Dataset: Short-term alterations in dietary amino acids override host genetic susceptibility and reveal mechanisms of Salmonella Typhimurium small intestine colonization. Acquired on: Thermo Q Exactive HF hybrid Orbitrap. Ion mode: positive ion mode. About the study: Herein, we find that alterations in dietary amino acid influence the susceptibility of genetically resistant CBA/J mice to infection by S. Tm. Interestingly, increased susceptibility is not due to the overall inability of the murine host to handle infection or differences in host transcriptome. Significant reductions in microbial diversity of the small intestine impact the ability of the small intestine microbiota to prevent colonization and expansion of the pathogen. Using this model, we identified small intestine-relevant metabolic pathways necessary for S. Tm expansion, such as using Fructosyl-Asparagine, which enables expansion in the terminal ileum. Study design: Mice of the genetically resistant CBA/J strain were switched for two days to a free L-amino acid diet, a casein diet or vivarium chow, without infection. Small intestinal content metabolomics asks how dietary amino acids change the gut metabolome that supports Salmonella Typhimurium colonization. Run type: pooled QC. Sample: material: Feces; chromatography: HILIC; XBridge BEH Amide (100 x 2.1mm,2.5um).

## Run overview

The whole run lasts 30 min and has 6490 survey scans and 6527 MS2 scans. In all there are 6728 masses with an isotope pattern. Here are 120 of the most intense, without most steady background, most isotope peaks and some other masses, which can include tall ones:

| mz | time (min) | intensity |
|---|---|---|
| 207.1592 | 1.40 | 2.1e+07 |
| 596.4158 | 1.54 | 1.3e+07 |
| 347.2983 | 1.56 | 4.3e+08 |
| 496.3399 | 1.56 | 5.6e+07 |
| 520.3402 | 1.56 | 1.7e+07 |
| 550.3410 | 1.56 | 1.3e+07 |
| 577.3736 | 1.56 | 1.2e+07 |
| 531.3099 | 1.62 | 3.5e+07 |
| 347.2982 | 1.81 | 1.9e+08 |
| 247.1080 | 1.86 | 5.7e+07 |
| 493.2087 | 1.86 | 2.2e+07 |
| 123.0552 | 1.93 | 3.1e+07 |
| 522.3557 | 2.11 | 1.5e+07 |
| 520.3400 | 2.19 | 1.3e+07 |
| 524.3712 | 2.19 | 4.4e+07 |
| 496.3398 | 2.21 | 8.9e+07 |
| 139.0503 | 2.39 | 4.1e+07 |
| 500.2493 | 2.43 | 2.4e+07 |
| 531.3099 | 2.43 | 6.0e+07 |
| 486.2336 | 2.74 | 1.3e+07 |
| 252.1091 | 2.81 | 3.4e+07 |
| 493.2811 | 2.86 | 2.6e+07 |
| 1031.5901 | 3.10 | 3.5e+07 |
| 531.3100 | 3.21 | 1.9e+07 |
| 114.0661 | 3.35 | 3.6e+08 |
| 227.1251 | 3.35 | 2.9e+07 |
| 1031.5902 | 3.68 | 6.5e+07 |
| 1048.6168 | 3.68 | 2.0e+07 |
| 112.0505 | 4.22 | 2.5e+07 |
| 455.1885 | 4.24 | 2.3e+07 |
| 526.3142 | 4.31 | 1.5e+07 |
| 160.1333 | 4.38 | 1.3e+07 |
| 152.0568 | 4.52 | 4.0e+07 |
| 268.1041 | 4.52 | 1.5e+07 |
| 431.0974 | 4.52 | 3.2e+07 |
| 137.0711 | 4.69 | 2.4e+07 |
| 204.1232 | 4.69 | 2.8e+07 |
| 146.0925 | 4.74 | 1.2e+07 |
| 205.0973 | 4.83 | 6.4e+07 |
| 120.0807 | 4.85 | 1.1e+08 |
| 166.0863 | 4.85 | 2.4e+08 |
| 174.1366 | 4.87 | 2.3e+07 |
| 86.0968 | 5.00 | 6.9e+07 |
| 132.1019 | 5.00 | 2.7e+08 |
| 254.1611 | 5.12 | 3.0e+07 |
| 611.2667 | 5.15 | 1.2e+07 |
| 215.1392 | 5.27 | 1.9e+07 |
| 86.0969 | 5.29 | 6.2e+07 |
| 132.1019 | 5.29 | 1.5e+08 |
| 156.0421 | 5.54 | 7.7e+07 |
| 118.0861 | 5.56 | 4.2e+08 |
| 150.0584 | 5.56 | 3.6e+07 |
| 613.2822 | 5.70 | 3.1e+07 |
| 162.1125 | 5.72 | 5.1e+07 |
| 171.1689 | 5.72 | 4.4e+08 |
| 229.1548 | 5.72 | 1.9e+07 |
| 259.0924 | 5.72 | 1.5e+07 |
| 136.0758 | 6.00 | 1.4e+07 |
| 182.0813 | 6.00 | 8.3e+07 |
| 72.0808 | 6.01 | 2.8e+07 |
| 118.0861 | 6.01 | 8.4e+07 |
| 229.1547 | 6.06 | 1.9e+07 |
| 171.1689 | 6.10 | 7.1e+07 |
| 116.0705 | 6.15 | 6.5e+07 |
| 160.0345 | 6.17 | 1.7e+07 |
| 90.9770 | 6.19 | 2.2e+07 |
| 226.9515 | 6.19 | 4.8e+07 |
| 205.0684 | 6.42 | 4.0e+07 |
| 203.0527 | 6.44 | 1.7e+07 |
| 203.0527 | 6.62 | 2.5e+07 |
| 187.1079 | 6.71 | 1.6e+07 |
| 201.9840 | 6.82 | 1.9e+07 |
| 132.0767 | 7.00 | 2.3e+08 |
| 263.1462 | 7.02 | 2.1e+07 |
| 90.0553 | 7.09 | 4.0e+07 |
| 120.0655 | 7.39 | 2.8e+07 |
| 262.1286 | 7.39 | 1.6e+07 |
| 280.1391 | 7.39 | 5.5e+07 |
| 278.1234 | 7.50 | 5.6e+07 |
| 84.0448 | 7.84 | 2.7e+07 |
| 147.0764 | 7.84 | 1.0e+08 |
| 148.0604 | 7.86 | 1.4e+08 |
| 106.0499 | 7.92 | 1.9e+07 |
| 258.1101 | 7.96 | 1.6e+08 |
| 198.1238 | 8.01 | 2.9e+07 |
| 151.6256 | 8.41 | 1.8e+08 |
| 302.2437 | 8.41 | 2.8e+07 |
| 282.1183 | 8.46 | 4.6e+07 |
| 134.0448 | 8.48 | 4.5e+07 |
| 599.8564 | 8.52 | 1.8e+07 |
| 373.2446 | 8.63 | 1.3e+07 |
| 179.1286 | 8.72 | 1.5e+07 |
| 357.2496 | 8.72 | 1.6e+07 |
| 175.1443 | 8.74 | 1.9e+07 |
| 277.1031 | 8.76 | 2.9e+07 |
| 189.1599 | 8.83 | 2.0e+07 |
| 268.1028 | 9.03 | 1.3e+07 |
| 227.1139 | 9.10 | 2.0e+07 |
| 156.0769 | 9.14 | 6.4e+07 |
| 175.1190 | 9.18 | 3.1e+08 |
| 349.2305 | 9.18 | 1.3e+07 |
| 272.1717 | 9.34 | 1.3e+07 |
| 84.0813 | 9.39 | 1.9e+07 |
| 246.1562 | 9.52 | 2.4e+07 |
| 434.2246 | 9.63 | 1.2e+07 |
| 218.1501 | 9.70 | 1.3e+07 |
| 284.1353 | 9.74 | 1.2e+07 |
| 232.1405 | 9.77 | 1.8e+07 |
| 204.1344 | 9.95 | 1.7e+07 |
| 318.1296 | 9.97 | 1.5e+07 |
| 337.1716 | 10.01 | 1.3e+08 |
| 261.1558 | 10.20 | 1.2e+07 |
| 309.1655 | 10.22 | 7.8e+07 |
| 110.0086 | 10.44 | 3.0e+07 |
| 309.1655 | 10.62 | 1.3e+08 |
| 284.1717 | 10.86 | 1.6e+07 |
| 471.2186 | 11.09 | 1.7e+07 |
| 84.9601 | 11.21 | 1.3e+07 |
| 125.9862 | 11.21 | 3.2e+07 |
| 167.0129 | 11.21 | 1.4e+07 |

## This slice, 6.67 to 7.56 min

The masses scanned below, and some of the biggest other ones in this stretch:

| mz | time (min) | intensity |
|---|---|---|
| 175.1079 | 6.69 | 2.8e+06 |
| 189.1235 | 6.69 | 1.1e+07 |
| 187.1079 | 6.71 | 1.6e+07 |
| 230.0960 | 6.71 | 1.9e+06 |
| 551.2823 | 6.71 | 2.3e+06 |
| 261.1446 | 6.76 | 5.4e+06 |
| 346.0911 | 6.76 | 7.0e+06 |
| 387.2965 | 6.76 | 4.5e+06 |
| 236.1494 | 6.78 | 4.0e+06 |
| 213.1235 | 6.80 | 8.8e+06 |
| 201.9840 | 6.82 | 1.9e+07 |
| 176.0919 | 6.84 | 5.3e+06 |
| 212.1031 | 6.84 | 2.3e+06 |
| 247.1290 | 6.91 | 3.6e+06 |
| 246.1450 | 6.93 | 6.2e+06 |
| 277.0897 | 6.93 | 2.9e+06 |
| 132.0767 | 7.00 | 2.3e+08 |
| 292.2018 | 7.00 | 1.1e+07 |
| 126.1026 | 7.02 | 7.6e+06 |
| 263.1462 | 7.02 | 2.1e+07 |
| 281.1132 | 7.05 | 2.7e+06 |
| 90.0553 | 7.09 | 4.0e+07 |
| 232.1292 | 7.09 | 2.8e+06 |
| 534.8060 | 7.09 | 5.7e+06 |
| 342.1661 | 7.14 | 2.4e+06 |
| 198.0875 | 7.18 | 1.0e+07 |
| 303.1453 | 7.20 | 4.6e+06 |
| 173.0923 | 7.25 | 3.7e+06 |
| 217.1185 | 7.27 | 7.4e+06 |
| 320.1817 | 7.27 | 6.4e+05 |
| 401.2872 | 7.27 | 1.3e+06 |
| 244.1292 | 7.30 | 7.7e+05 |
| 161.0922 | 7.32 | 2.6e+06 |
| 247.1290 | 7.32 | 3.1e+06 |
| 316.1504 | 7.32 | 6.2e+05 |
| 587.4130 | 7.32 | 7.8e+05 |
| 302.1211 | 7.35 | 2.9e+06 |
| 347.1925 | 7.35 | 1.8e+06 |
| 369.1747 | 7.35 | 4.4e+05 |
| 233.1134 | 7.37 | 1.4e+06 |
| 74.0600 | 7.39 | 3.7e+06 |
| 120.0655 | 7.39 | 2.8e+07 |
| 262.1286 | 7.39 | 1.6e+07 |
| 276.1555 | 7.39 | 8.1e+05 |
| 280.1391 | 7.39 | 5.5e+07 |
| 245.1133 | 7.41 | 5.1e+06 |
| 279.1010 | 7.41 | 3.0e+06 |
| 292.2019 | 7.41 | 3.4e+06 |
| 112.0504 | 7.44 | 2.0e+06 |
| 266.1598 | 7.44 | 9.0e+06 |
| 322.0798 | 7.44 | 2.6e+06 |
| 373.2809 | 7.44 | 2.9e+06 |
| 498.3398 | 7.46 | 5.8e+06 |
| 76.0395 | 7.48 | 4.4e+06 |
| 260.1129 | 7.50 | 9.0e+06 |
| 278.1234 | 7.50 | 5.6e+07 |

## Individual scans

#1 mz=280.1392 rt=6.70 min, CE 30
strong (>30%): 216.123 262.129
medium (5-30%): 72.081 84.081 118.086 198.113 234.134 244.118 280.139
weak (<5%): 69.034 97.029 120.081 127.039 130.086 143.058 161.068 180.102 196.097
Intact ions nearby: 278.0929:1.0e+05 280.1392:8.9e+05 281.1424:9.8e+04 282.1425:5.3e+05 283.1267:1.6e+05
Level 3: related to the [M+H]+ ion of a known compound, CC(C)CC(NC(C=O)C(O)C(O)C(O)CO)C(=O)O, with -CH2 (-14.0157 Da). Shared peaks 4, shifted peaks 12. That gives C11H21NO7 ([M+H]+). Probably one CH2 fewer (demethylated form or lower homolog); the site is not known. Treat the relationship as a lead only.
Peak assignments:
280.139 precursor
262.129 C11H20NO6+ loss of H2O
244.118 C11H18NO5+ loss of 2 H2O
234.134 C10H20NO5+ loss of CH2O2
216.123 C10H18NO4+ loss of CH2O2 + H2O
198.113 C10H16NO3+
196.097 C10H14NO3+
180.102 C10H14NO2+
127.039 C6H7O3+
118.086 C5H12NO2+ loss of C6H10O5
97.029 C5H5O2+
72.081 C4H10N+

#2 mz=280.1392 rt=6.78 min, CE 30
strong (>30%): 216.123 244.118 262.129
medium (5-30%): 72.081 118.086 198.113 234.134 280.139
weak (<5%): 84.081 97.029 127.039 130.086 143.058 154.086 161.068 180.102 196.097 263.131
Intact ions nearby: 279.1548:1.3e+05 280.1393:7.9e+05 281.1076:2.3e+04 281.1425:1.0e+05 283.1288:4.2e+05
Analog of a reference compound (CC(C)CC(NC(C=O)C(O)C(O)C(O)CO)C(=O)O); mass difference -14.0157, -CH2. 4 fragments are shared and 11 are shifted. Ion C11H22NO7+, neutral C11H21NO7. Suggests one CH2 fewer (demethylated form or lower homolog). Treat the relationship as a lead only.
Peak assignments:
280.139 precursor
262.129 C11H20NO6+ loss of H2O
244.118 C11H18NO5+ loss of 2 H2O
234.134 C10H20NO5+ loss of CH2O2
216.123 C10H18NO4+ loss of CH2O2 + H2O
198.113 C10H16NO3+
196.097 C10H14NO3+
180.102 C10H14NO2+
127.039 C6H7O3+
118.086 C5H12NO2+ loss of C6H10O5
97.029 C5H5O2+
72.081 C4H10N+

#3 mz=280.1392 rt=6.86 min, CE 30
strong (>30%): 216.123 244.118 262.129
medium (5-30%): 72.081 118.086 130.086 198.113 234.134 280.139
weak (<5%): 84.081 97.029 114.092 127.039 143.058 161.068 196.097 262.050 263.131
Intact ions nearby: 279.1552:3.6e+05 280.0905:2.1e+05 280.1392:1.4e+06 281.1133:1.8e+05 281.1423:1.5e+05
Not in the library, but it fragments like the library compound (CC(C)CC(NC(C=O)C(O)C(O)C(O)CO)C(=O)O) offset by -14.0157 = -CH2. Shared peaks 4, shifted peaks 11. Ion C11H22NO7+, neutral C11H21NO7. Probably one CH2 fewer (demethylated form or lower homolog); the site is not known. Treat the relationship as a lead only.
Peak assignments:
280.139 precursor
262.129 C11H20NO6+ loss of H2O
244.118 C11H18NO5+ loss of 2 H2O
234.134 C10H20NO5+ loss of CH2O2
216.123 C10H18NO4+ loss of CH2O2 + H2O
198.113 C10H16NO3+
196.097 C10H14NO3+
127.039 C6H7O3+
118.086 C5H12NO2+ loss of C6H10O5
114.092 C6H12NO+ loss of C5H10O6
97.029 C5H5O2+
72.081 C4H10N+

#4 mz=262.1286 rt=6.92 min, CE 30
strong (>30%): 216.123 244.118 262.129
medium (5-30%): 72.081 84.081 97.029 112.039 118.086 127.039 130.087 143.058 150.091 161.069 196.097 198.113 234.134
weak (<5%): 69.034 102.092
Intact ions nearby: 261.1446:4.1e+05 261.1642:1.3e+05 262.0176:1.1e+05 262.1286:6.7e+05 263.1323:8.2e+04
This mass peaks at the same time as that of scan 1, and the two masses fit one molecule, C11H21NO7, as [M+H]+ there and [M+H-H2O]+ here. That would make the ion C11H20NO6+.
Peak assignments:
262.129 precursor
244.118 C11H18NO5+ loss of H2O
234.134 C10H20NO5+ loss of CO
216.123 C10H18NO4+ loss of CH2O2
198.113 C10H16NO3+ loss of CH2O2 + H2O
196.097 C10H14NO3+
150.091 C9H12NO+
130.087 C6H12NO2+ loss of C5H8O4
127.039 C6H7O3+ loss of C5H13NO3
118.086 C5H12NO2+ loss of C6H8O4
112.039 C5H6NO2+ loss of C6H14O4
102.092 C5H12NO+ loss of C6H8O5
97.029 C5H5O2+ loss of C6H15NO4
84.081 C5H10N+ loss of C6H10O6
72.081 C4H10N+ loss of C7H10O6
69.034 C4H5O+ loss of C7H15NO5

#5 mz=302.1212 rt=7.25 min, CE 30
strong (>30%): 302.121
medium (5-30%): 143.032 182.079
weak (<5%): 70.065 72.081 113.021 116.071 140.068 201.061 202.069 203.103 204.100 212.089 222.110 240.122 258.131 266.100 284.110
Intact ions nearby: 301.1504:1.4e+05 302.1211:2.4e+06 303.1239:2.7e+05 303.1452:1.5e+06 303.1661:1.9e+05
This mass peaks at the same time as that of scan 1, and together they fit one molecule, C11H21NO7, as [M+H]+ there and [M+Na]+ here. The ion is then C11H21NNaO7+.
Peak assignments:
302.121 precursor
284.110 C11H19NNaO6+ loss of H2O
258.131 C10H21NNaO5+ loss of CO2
240.122 C10H19NNaO4+ loss of CH2O3
222.110 C10H17NNaO3+ loss of CH4O4
212.089 C8H15NNaO4+ loss of C3H6O3
202.069 C6H13NNaO5+ loss of C5H8O2
182.079 C7H13NNaO3+ loss of C4H8O4
143.032 C4H8NaO4+ loss of C7H13NO3
140.068 C5H11NNaO2+ loss of C6H10O5
116.071 C5H10NO2+ loss of C6H11NaO5
113.021 C3H6NaO3+ loss of C8H15NO4
72.081 C4H10N+
70.065 C4H8N+
Chance of each structure for C11H21NO7 [M+Na]+:
CC(C)C(NC(C=O)C(O)C(O)C(O)CO)C(=O)O (0.13)
N-(1-deoxy-fructopyranos-1-yl)-valine betaine, CC(C)C(NCC1(O)OCC(O)C(O)C1O)C(=O)O (0.05)
other (0.82)

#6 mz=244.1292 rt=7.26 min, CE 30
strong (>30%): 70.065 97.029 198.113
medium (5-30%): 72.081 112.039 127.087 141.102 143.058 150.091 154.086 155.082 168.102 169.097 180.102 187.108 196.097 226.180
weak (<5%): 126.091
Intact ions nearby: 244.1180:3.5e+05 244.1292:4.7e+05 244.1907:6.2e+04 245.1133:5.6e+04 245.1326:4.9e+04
Likely formula C10H17N3O4 ([M+H]+, ion C10H18N3O4+). (p = 0.99).
Peak assignments:
187.108 C8H15N2O3+ loss of C2H3NO
169.097 C8H13N2O2+ loss of C2H5NO2
168.102 C9H14NO2+ loss of CH4N2O2
155.082 C7H11N2O2+ loss of C3H7NO2
154.086 C8H12NO2+ loss of C2H6N2O2
150.091 C9H12NO+ loss of CH6N2O3
141.102 C7H13N2O+ loss of C3H5NO3
127.087 C6H11N2O+ loss of C4H7NO3
112.039 C5H6NO2+ loss of C5H12N2O2
97.029 C5H5O2+ loss of C5H13N3O2
72.081 C4H10N+ loss of C6H8N2O4
70.065 C4H8N+ loss of C6H10N2O4

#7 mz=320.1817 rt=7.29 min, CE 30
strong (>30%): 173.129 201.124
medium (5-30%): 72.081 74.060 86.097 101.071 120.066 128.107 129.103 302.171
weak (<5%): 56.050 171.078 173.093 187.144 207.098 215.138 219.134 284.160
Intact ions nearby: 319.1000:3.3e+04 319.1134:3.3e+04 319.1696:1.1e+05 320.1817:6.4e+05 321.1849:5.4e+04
Likely formula C13H25N3O6 ([M+H]+, ion C13H26N3O6+). (p = 0.98). Likely class: Polypeptides.
Peak assignments:
302.171 C13H24N3O5+ loss of H2O
201.124 C9H17N2O3+ loss of C4H9NO3
173.129 C8H17N2O2+ loss of C5H9NO4
129.103 C6H13N2O+ loss of C7H13NO5
128.107 C7H14NO+ loss of C6H12N2O5
120.066 C4H10NO3+
101.071 C4H9N2O+
86.097 C5H12N+
74.060 C3H8NO+
72.081 C4H10N+
Chance of each structure for C13H25N3O6 [M+H]+:
Thr-Val-Thr, CC(C)C(NC(=O)C(N)C(C)O)C(=O)NC(C(=O)O)C(C)O (0.46)
other (0.54)

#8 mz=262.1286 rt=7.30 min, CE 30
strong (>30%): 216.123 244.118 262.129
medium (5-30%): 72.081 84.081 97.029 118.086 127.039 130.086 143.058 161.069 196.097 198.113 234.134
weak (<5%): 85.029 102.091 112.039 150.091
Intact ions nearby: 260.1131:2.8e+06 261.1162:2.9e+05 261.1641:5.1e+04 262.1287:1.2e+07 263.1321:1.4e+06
This mass peaks at the same time as that of scan 1, and the two masses fit one molecule, C11H21NO7, as [M+H]+ there and [M+H-H2O]+ here. That would make the ion C11H20NO6+.
Peak assignments:
262.129 precursor
244.118 C11H18NO5+ loss of H2O
234.134 C10H20NO5+ loss of CO
216.123 C10H18NO4+ loss of CH2O2
198.113 C10H16NO3+ loss of CH2O2 + H2O
196.097 C10H14NO3+
150.091 C9H12NO+
130.086 C6H12NO2+ loss of C5H8O4
127.039 C6H7O3+ loss of C5H13NO3
118.086 C5H12NO2+ loss of C6H8O4
112.039 C5H6NO2+ loss of C6H14O4
102.091 C5H12NO+ loss of C6H8O5
97.029 C5H5O2+ loss of C6H15NO4
85.029 C4H5O2+ loss of C7H15NO4
84.081 C5H10N+ loss of C6H10O6
72.081 C4H10N+ loss of C7H10O6

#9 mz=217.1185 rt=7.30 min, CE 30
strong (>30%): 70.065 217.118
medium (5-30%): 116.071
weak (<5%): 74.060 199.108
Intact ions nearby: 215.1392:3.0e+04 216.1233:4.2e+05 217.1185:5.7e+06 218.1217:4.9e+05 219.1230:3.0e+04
Likely formula C9H16N2O4 ([M+H]+, ion C9H17N2O4+). (p = 1.00). Likely class: Carboxylic acids and derivatives.
Peak assignments:
217.118 precursor
116.071 C5H10NO2+ loss of C4H7NO2
70.065 C4H8N+ loss of C5H9NO4
Chance of each structure for C9H16N2O4 [M+H]+:
prolylthreonine, CC(O)C(NC(=O)C1CCCN1)C(=O)O (0.47)
H-thr-pro-oh, CC(O)C(N)C(=O)N1CCCC1C(=O)O (0.04)
other (0.49)

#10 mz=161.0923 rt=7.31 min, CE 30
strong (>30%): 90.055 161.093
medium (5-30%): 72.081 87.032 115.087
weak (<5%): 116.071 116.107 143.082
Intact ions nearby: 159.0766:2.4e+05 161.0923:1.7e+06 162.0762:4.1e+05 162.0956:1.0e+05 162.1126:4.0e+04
Ion formula C6H13N2O3+; adduct and structure open. (p = 1.00). Likely class: Carboxylic acids and derivatives.
Peak assignments:
161.093 precursor
116.071 C5H10NO2+ loss of CH3NO
115.087 C5H11N2O+ loss of CH2O2
90.055 C3H8NO2+ loss of C3H5NO
72.081 C4H10N+ loss of C2H3NO3

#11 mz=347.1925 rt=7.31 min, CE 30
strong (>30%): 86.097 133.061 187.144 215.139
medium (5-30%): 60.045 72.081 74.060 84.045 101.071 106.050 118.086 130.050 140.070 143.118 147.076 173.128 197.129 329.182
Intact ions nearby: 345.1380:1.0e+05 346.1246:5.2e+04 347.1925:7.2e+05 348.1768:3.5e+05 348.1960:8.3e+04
Likely formula C14H26N4O6 ([M+H]+, ion C14H27N4O6+). (p = 0.97).
Peak assignments:
329.182 C14H25N4O5+ loss of H2O
215.139 C10H19N2O3+ loss of C4H8N2O3
197.129 C10H17N2O2+ loss of C4H10N2O4
187.144 C9H19N2O2+ loss of C5H8N2O4
173.128 C8H17N2O2+ loss of C6H10N2O4
147.076 C5H11N2O3+
143.118 C7H15N2O+
140.070 C7H10NO2+
133.061 C4H9N2O3+
130.050 C5H8NO3+
118.086 C5H12NO2+
106.050 C3H8NO3+
101.071 C4H9N2O+
86.097 C5H12N+
84.045 C4H6NO+
74.060 C3H8NO+
72.081 C4H10N+
60.045 C2H6NO+
Chance of each structure for C14H26N4O6 [M+H]+:
Thr-Leu-Asn, CC(C)CC(NC(=O)C(N)C(C)O)C(=O)NC(CC(N)=O)C(=O)O (0.12)
Thr-Ile-Asn, CCC(C)C(NC(=O)C(N)C(C)O)C(=O)NC(CC(N)=O)C(=O)O (0.03)
other (0.85)

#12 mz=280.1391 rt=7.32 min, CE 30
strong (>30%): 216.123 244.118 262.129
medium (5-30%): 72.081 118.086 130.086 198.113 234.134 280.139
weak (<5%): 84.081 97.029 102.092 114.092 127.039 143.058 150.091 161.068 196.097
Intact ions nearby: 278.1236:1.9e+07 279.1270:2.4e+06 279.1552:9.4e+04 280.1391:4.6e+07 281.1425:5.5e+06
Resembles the [M+H]+ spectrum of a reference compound (CC(C)CC(NC(C=O)C(O)C(O)C(O)CO)C(=O)O, m/z 294.1547); the precursor differs by -CH2. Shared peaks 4, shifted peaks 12. That gives C11H21NO7 ([M+H]+). Most simply one CH2 fewer (demethylated form or lower homolog), position undetermined. Treat the relationship as a lead only.
Peak assignments:
280.139 precursor
262.129 C11H20NO6+ loss of H2O
244.118 C11H18NO5+ loss of 2 H2O
234.134 C10H20NO5+ loss of CH2O2
216.123 C10H18NO4+ loss of CH2O2 + H2O
198.113 C10H16NO3+
196.097 C10H14NO3+
150.091 C9H12NO+
127.039 C6H7O3+
118.086 C5H12NO2+ loss of C6H10O5
114.092 C6H12NO+ loss of C5H10O6
97.029 C5H5O2+
72.081 C4H10N+

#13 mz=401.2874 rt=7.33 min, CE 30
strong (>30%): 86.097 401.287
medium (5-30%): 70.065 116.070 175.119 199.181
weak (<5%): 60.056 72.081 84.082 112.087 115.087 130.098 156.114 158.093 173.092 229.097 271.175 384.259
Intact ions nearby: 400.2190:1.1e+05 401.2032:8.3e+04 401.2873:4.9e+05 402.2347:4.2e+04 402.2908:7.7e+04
[M+H]+ of C18H36N6O4: isoleucylleucylarginine, CCC(C)C(N)C(=O)NC(CC(C)C)C(=O)NC(CCCN=C(N)N)C(=O)O, or an isomer much like it. (p = 0.96).
Peak assignments:
401.287 precursor
199.181 C11H23N2O+
175.119 C6H15N4O2+
173.092 C7H13N2O3+
158.093 C6H12N3O2+
156.114 C7H14N3O+
130.098 C5H12N3O+
116.070 C5H10NO2+
115.087 C5H11N2O+
112.087 C5H10N3+
86.097 C5H12N+
84.082 C5H10N+
72.081 C4H10N+
70.065 C4H8N+

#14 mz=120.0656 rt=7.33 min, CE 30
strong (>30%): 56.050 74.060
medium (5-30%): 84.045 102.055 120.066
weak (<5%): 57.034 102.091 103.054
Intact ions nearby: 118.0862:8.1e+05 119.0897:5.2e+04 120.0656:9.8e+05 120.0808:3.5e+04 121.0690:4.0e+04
Likely formula C4H9NO3 ([M+H]+, ion C4H10NO3+). (p = 1.00). Likely class: Carboxylic acids and derivatives.
Peak assignments:
120.066 precursor
102.055 C4H8NO2+ loss of H2O
84.045 C4H6NO+ loss of 2 H2O
74.060 C3H8NO+ loss of CH2O2
56.050 C3H6N+ loss of CH2O2 + H2O
Chance of each structure for C4H9NO3 [M+H]+:
threonine, CC(O)C(N)C(=O)O (0.16)
other (0.84)

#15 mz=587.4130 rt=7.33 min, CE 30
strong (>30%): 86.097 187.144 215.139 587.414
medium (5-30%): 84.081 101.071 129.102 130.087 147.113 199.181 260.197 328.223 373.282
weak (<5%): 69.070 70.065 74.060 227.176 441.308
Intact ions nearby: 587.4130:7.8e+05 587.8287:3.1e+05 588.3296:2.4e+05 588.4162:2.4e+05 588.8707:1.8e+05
Likely formula C28H54N6O7 ([M+H]+, ion C28H55N6O7+). (p = 0.94).
Peak assignments:
587.414 precursor
441.308 C22H41N4O5+ loss of C6H14N2O2
373.282 C18H37N4O4+
328.223 C16H30N3O4+
260.197 C12H26N3O3+
215.139 C10H19N2O3+
199.181 C11H23N2O+
187.144 C9H19N2O2+
147.113 C6H15N2O2+
130.087 C6H12NO2+
129.102 C6H13N2O+
101.071 C4H9N2O+
86.097 C5H12N+
84.081 C5H10N+
74.060 C3H8NO+
70.065 C4H8N+

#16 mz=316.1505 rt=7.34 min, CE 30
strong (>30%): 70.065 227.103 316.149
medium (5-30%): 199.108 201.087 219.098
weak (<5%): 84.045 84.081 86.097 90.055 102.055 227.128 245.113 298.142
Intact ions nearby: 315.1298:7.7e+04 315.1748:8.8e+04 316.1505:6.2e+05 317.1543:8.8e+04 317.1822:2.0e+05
Likely formula C13H21N3O6 ([M+H]+, ion C13H22N3O6+). (p = 1.00).
Peak assignments:
316.149 precursor
227.103 C10H15N2O4+ loss of C3H7NO2
219.098 C8H15N2O5+ loss of C5H7NO
201.087 C8H13N2O4+ loss of C5H9NO2
199.108 C9H15N2O3+ loss of C4H7NO3
70.065 C4H8N+
Chance of each structure for C13H21N3O6 [M+H]+:
Pro-Glu-Ala, CC(NC(=O)C(CCC(=O)O)NC(=O)C1CCCN1)C(=O)O (0.48)
other (0.52)

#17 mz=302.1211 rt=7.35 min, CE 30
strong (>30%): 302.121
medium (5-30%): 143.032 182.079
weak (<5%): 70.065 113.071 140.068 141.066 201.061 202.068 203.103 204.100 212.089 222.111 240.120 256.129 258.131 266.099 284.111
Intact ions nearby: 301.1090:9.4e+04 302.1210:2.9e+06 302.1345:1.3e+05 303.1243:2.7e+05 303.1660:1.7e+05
This mass peaks at the same time as that of scan 1, and together they fit one molecule, C11H21NO7, as [M+H]+ there and [M+Na]+ here. The ion is then C11H21NNaO7+.
Peak assignments:
302.121 precursor
284.111 C11H19NNaO6+ loss of H2O
258.131 C10H21NNaO5+ loss of CO2
240.120 C10H19NNaO4+ loss of CH2O3
222.111 C10H17NNaO3+ loss of CH4O4
212.089 C8H15NNaO4+ loss of C3H6O3
202.068 C6H13NNaO5+ loss of C5H8O2
182.079 C7H13NNaO3+ loss of C4H8O4
143.032 C4H8NaO4+ loss of C7H13NO3
140.068 C5H11NNaO2+ loss of C6H10O5
70.065 C4H8N+
Chance of each structure for C11H21NO7 [M+Na]+:
CC(C)C(NC(C=O)C(O)C(O)C(O)CO)C(=O)O (0.13)
N-(1-deoxy-fructopyranos-1-yl)-valine betaine, CC(C)C(NCC1(O)OCC(O)C(O)C1O)C(=O)O (0.05)
other (0.82)

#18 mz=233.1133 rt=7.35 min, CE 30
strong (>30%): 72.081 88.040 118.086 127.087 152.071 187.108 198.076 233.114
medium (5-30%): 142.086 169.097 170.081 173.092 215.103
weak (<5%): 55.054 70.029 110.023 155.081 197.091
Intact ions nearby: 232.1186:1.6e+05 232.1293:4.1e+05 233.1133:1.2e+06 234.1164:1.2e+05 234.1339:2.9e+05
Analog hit: aspartylleucine | CC(C)CC(NC(=O)C(N)CC(=O)O)C(=O)O | [M+H]+ | delta -14.0157 | -CH2. (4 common, 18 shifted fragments) So [M+H]+ of C9H16N2O5. Most simply one CH2 fewer (demethylated form or lower homolog), position undetermined. The link is tentative.
Peak assignments:
233.114 precursor
215.103 C9H15N2O4+ loss of H2O
198.076 C9H12NO4+ loss of H2O + NH3
187.108 C8H15N2O3+ loss of CH2O2
173.092 C7H13N2O3+ loss of C2H4O2
170.081 C8H12NO3+ loss of CH5NO2
169.097 C8H13N2O2+ loss of CH2O2 + H2O
155.081 C7H11N2O2+ loss of C2H6O3
152.071 C8H10NO2+
142.086 C7H12NO2+ loss of C2H5NO3
127.087 C6H11N2O+ loss of C3H6O4
118.086 C5H12NO2+ loss of C4H5NO3
110.023 C5H4NO2+
88.040 C3H6NO2+ loss of C6H11NO3
72.081 C4H10N+ loss of C5H7NO5
70.029 C3H4NO+ loss of C6H13NO4
55.054 C4H7+ loss of C5H10N2O5

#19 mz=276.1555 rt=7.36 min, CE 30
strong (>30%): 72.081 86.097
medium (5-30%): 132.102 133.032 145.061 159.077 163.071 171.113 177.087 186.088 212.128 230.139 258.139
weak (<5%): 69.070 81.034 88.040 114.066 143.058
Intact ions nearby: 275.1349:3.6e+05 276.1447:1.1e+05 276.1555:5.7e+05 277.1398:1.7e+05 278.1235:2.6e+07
Likely formula C11H21N3O5 ([M+H]+, ion C11H22N3O5+). (p = 1.00).
Peak assignments:
186.088 C7H12N3O3+ loss of C4H10O2
177.087 C6H13N2O4+ loss of C5H9NO
171.113 C8H15N2O2+ loss of C3H7NO3
163.071 C5H11N2O4+ loss of C6H11NO
159.077 C6H11N2O3+ loss of C5H11NO2
145.061 C5H9N2O3+ loss of C6H13NO2
132.102 C6H14NO2+ loss of C5H8N2O3
114.066 C4H8N3O+ loss of C7H14O4
88.040 C3H6NO2+ loss of C8H16N2O3
86.097 C5H12N+ loss of C6H10N2O5
81.034 C5H5O+ loss of C6H17N3O4
72.081 C4H10N+
69.070 C5H9+

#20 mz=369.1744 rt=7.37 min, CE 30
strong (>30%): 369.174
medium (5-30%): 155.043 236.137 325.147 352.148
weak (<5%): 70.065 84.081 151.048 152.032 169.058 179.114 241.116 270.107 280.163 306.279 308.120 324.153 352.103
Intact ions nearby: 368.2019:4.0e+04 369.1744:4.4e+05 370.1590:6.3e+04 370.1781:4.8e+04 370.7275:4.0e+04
Appears at about the same time as scan 11, and together they fit one molecule, C14H26N4O6, as [M+H]+ there and [M+Na]+ here. The ion is then C14H26N4NaO6+.
Peak assignments:
369.174 precursor
352.148 C14H23N3NaO6+ loss of NH3
324.153 C13H23N3NaO5+ loss of CH3NO
280.163 C12H23N3NaO3+ loss of C2H3NO3
241.116 C9H18N2NaO4+ loss of C5H8N2O2
236.137 C10H19N3NaO2+ loss of C4H7NO4
179.114 C5H15N4O3+ loss of C9H11NaO3
169.058 C5H10N2NaO3+
155.043 C4H8N2NaO3+
152.032 C5H7NNaO3+
151.048 C5H8N2NaO2+
84.081 C5H10N+
70.065 C4H8N+

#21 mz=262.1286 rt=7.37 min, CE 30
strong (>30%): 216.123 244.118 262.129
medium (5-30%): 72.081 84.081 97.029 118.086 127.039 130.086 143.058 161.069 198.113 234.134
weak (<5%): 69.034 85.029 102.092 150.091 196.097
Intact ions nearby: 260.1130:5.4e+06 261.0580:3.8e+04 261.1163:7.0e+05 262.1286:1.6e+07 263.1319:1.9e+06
This mass peaks at the same time as that of scan 1, and the two masses fit one molecule, C11H21NO7, as [M+H]+ there and [M+H-H2O]+ here. That would make the ion C11H20NO6+.
Peak assignments:
262.129 precursor
244.118 C11H18NO5+ loss of H2O
234.134 C10H20NO5+ loss of CO
216.123 C10H18NO4+ loss of CH2O2
198.113 C10H16NO3+ loss of CH2O2 + H2O
196.097 C10H14NO3+
150.091 C9H12NO+
130.086 C6H12NO2+ loss of C5H8O4
127.039 C6H7O3+ loss of C5H13NO3
118.086 C5H12NO2+ loss of C6H8O4
102.092 C5H12NO+ loss of C6H8O5
97.029 C5H5O2+ loss of C6H15NO4
85.029 C4H5O2+ loss of C7H15NO4
84.081 C5H10N+ loss of C6H10O6
72.081 C4H10N+ loss of C7H10O6
69.034 C4H5O+ loss of C7H15NO5

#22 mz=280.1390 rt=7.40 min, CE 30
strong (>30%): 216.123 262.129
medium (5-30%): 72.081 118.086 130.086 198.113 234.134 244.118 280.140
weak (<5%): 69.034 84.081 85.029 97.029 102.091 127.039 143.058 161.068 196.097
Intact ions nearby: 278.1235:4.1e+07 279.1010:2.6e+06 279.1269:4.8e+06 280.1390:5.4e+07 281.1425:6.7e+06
Level 3: related to the [M+H]+ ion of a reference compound, CC(C)CC(NC(C=O)C(O)C(O)C(O)CO)C(=O)O, with -CH2 (-14.0157 Da). (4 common, 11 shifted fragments) Formula C11H21NO7, [M+H]+. Suggests one CH2 fewer (demethylated form or lower homolog). Treat the relationship as a lead only.
Peak assignments:
280.140 precursor
262.129 C11H20NO6+ loss of H2O
244.118 C11H18NO5+ loss of 2 H2O
234.134 C10H20NO5+ loss of CH2O2
216.123 C10H18NO4+ loss of CH2O2 + H2O
198.113 C10H16NO3+
196.097 C10H14NO3+
127.039 C6H7O3+
118.086 C5H12NO2+ loss of C6H10O5
97.029 C5H5O2+
85.029 C4H5O2+ loss of C7H17NO5
72.081 C4H10N+

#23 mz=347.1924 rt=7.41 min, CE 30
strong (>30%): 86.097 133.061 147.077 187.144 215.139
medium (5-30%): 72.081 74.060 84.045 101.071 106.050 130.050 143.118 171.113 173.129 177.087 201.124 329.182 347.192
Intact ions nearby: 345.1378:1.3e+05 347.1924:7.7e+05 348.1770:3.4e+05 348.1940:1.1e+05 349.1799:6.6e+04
Likely formula C14H26N4O6 ([M+H]+, ion C14H27N4O6+). (p = 0.91).
Peak assignments:
347.192 precursor
329.182 C14H25N4O5+ loss of H2O
215.139 C10H19N2O3+ loss of C4H8N2O3
201.124 C9H17N2O3+ loss of C5H10N2O3
187.144 C9H19N2O2+ loss of C5H8N2O4
177.087 C6H13N2O4+ loss of C8H14N2O2
173.129 C8H17N2O2+ loss of C6H10N2O4
171.113 C8H15N2O2+ loss of C6H12N2O4
147.077 C5H11N2O3+
143.118 C7H15N2O+
133.061 C4H9N2O3+
130.050 C5H8NO3+
106.050 C3H8NO3+
101.071 C4H9N2O+
86.097 C5H12N+
84.045 C4H6NO+
74.060 C3H8NO+
72.081 C4H10N+
Chance of each structure for C14H26N4O6 [M+H]+:
Leu-Ser-Gln, CC(C)CC(N)C(=O)NC(CO)C(=O)NC(CCC(N)=O)C(=O)O (0.08)
Ser-Leu-Gln, CC(C)CC(NC(=O)C(N)CO)C(=O)NC(CCC(N)=O)C(=O)O (0.06)
other (0.86)

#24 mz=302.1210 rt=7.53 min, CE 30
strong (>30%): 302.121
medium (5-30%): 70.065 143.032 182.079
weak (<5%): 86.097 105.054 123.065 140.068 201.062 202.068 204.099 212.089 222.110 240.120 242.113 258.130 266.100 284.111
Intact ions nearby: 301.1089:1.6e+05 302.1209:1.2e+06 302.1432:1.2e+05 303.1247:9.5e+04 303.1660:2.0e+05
This mass peaks at the same time as that of scan 1, and together they fit one molecule, C11H21NO7, as [M+H]+ there and [M+Na]+ here. The ion is then C11H21NNaO7+.
Peak assignments:
302.121 precursor
284.111 C11H19NNaO6+ loss of H2O
222.110 C10H17NNaO3+ loss of CH4O4
212.089 C8H15NNaO4+ loss of C3H6O3
202.068 C6H13NNaO5+ loss of C5H8O2
182.079 C7H13NNaO3+ loss of C4H8O4
143.032 C4H8NaO4+ loss of C7H13NO3
140.068 C5H11NNaO2+ loss of C6H10O5
123.065 C4H11O4+ loss of C7H10NNaO3
105.054 C4H9O3+ loss of C7H12NNaO4
86.097 C5H12N+
70.065 C4H8N+
Chance of each structure for C11H21NO7 [M+Na]+:
CC(C)C(NC(C=O)C(O)C(O)C(O)CO)C(=O)O (0.13)
N-(1-deoxy-fructopyranos-1-yl)-valine betaine, CC(C)C(NCC1(O)OCC(O)C(O)C1O)C(=O)O (0.05)
other (0.82)

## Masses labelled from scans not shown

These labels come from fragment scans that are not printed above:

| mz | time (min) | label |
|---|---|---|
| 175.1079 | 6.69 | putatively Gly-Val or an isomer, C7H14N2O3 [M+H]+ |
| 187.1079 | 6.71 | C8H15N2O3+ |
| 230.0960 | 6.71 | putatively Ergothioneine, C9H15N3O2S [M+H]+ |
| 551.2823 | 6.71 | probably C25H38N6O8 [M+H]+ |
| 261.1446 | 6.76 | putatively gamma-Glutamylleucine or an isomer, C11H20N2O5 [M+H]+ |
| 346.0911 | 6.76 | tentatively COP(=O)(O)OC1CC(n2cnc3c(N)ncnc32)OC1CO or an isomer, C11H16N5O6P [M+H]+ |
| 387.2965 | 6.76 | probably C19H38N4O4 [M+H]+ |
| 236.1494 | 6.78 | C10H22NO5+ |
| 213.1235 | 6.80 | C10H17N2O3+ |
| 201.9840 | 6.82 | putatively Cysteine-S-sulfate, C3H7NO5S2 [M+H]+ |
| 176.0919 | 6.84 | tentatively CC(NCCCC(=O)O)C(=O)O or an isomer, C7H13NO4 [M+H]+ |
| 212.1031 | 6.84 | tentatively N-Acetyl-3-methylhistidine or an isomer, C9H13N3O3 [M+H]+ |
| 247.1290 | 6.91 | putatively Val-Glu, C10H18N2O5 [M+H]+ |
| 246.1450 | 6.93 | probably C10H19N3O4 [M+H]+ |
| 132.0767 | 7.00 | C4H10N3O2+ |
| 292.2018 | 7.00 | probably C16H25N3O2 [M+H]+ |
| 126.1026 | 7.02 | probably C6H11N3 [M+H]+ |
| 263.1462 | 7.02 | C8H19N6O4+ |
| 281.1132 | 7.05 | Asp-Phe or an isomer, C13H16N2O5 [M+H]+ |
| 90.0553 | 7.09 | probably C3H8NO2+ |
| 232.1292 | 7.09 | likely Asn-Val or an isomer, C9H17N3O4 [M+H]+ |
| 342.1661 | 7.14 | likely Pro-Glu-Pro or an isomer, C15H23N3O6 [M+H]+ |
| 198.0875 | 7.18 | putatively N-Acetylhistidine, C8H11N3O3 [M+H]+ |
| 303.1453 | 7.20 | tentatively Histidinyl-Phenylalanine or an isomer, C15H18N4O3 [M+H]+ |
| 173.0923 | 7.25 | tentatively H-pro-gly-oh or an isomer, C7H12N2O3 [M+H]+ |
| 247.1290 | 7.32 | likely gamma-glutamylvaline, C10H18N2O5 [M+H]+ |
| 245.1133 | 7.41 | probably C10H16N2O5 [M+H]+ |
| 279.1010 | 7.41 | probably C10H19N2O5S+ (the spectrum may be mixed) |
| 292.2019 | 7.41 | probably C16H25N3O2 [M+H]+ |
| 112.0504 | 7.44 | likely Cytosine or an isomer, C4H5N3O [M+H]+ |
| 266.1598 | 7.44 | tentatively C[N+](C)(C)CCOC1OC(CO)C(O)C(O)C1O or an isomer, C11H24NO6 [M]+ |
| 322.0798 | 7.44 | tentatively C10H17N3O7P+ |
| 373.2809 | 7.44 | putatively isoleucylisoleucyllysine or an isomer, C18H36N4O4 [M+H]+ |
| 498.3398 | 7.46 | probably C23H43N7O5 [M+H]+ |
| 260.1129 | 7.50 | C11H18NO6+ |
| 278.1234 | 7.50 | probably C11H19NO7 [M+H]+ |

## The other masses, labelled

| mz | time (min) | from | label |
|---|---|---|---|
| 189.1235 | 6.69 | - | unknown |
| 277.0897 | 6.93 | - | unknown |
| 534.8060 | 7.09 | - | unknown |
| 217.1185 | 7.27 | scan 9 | probably C9H16N2O4 [M+H]+ |
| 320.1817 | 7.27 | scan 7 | probably C13H25N3O6 [M+H]+ |
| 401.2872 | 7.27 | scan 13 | isoleucylleucylarginine or an isomer, C18H36N6O4 [M+H]+ |
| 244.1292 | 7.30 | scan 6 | probably C10H17N3O4 [M+H]+ |
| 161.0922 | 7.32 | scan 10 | C6H13N2O3+ |
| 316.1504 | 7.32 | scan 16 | probably C13H21N3O6 [M+H]+ |
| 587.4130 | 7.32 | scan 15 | probably C28H54N6O7 [M+H]+ |
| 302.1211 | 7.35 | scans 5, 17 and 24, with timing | probably [M+Na]+ of the molecule that gives 280.1391 (C11H21NO7) |
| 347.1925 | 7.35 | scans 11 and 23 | probably C14H26N4O6 [M+H]+ |
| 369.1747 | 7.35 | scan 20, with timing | probably [M+Na]+ of the molecule that gives 347.1925 (C14H26N4O6) |
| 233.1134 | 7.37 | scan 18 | probably C9H16N2O5 [M+H]+ |
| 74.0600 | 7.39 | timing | probably an in-source fragment of the molecule that gives 120.0655 (C4H9NO3) |
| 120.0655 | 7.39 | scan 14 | probably C4H9NO3 [M+H]+ |
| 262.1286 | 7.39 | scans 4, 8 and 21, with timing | probably [M+H-H2O]+ of the molecule that gives 280.1391 (C11H21NO7) |
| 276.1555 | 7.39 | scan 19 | probably C11H21N3O5 [M+H]+ |
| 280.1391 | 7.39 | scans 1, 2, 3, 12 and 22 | probably C11H21NO7 [M+H]+ |
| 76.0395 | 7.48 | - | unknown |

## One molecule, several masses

- At 7.35 min, 2 masses probably come from one molecule, C14H26N4O6: 347.1925 [M+H]+ and 369.1747 [M+Na]+.
- At 7.39 min, 3 masses probably come from one molecule, C11H21NO7: 280.1391 [M+H]+, 302.1211 [M+Na]+ and 262.1286 [M+H-H2O]+.
- At 7.39 min, 2 masses probably come from one molecule, C4H9NO3: 120.0655 [M+H]+ and 74.0600 fragment.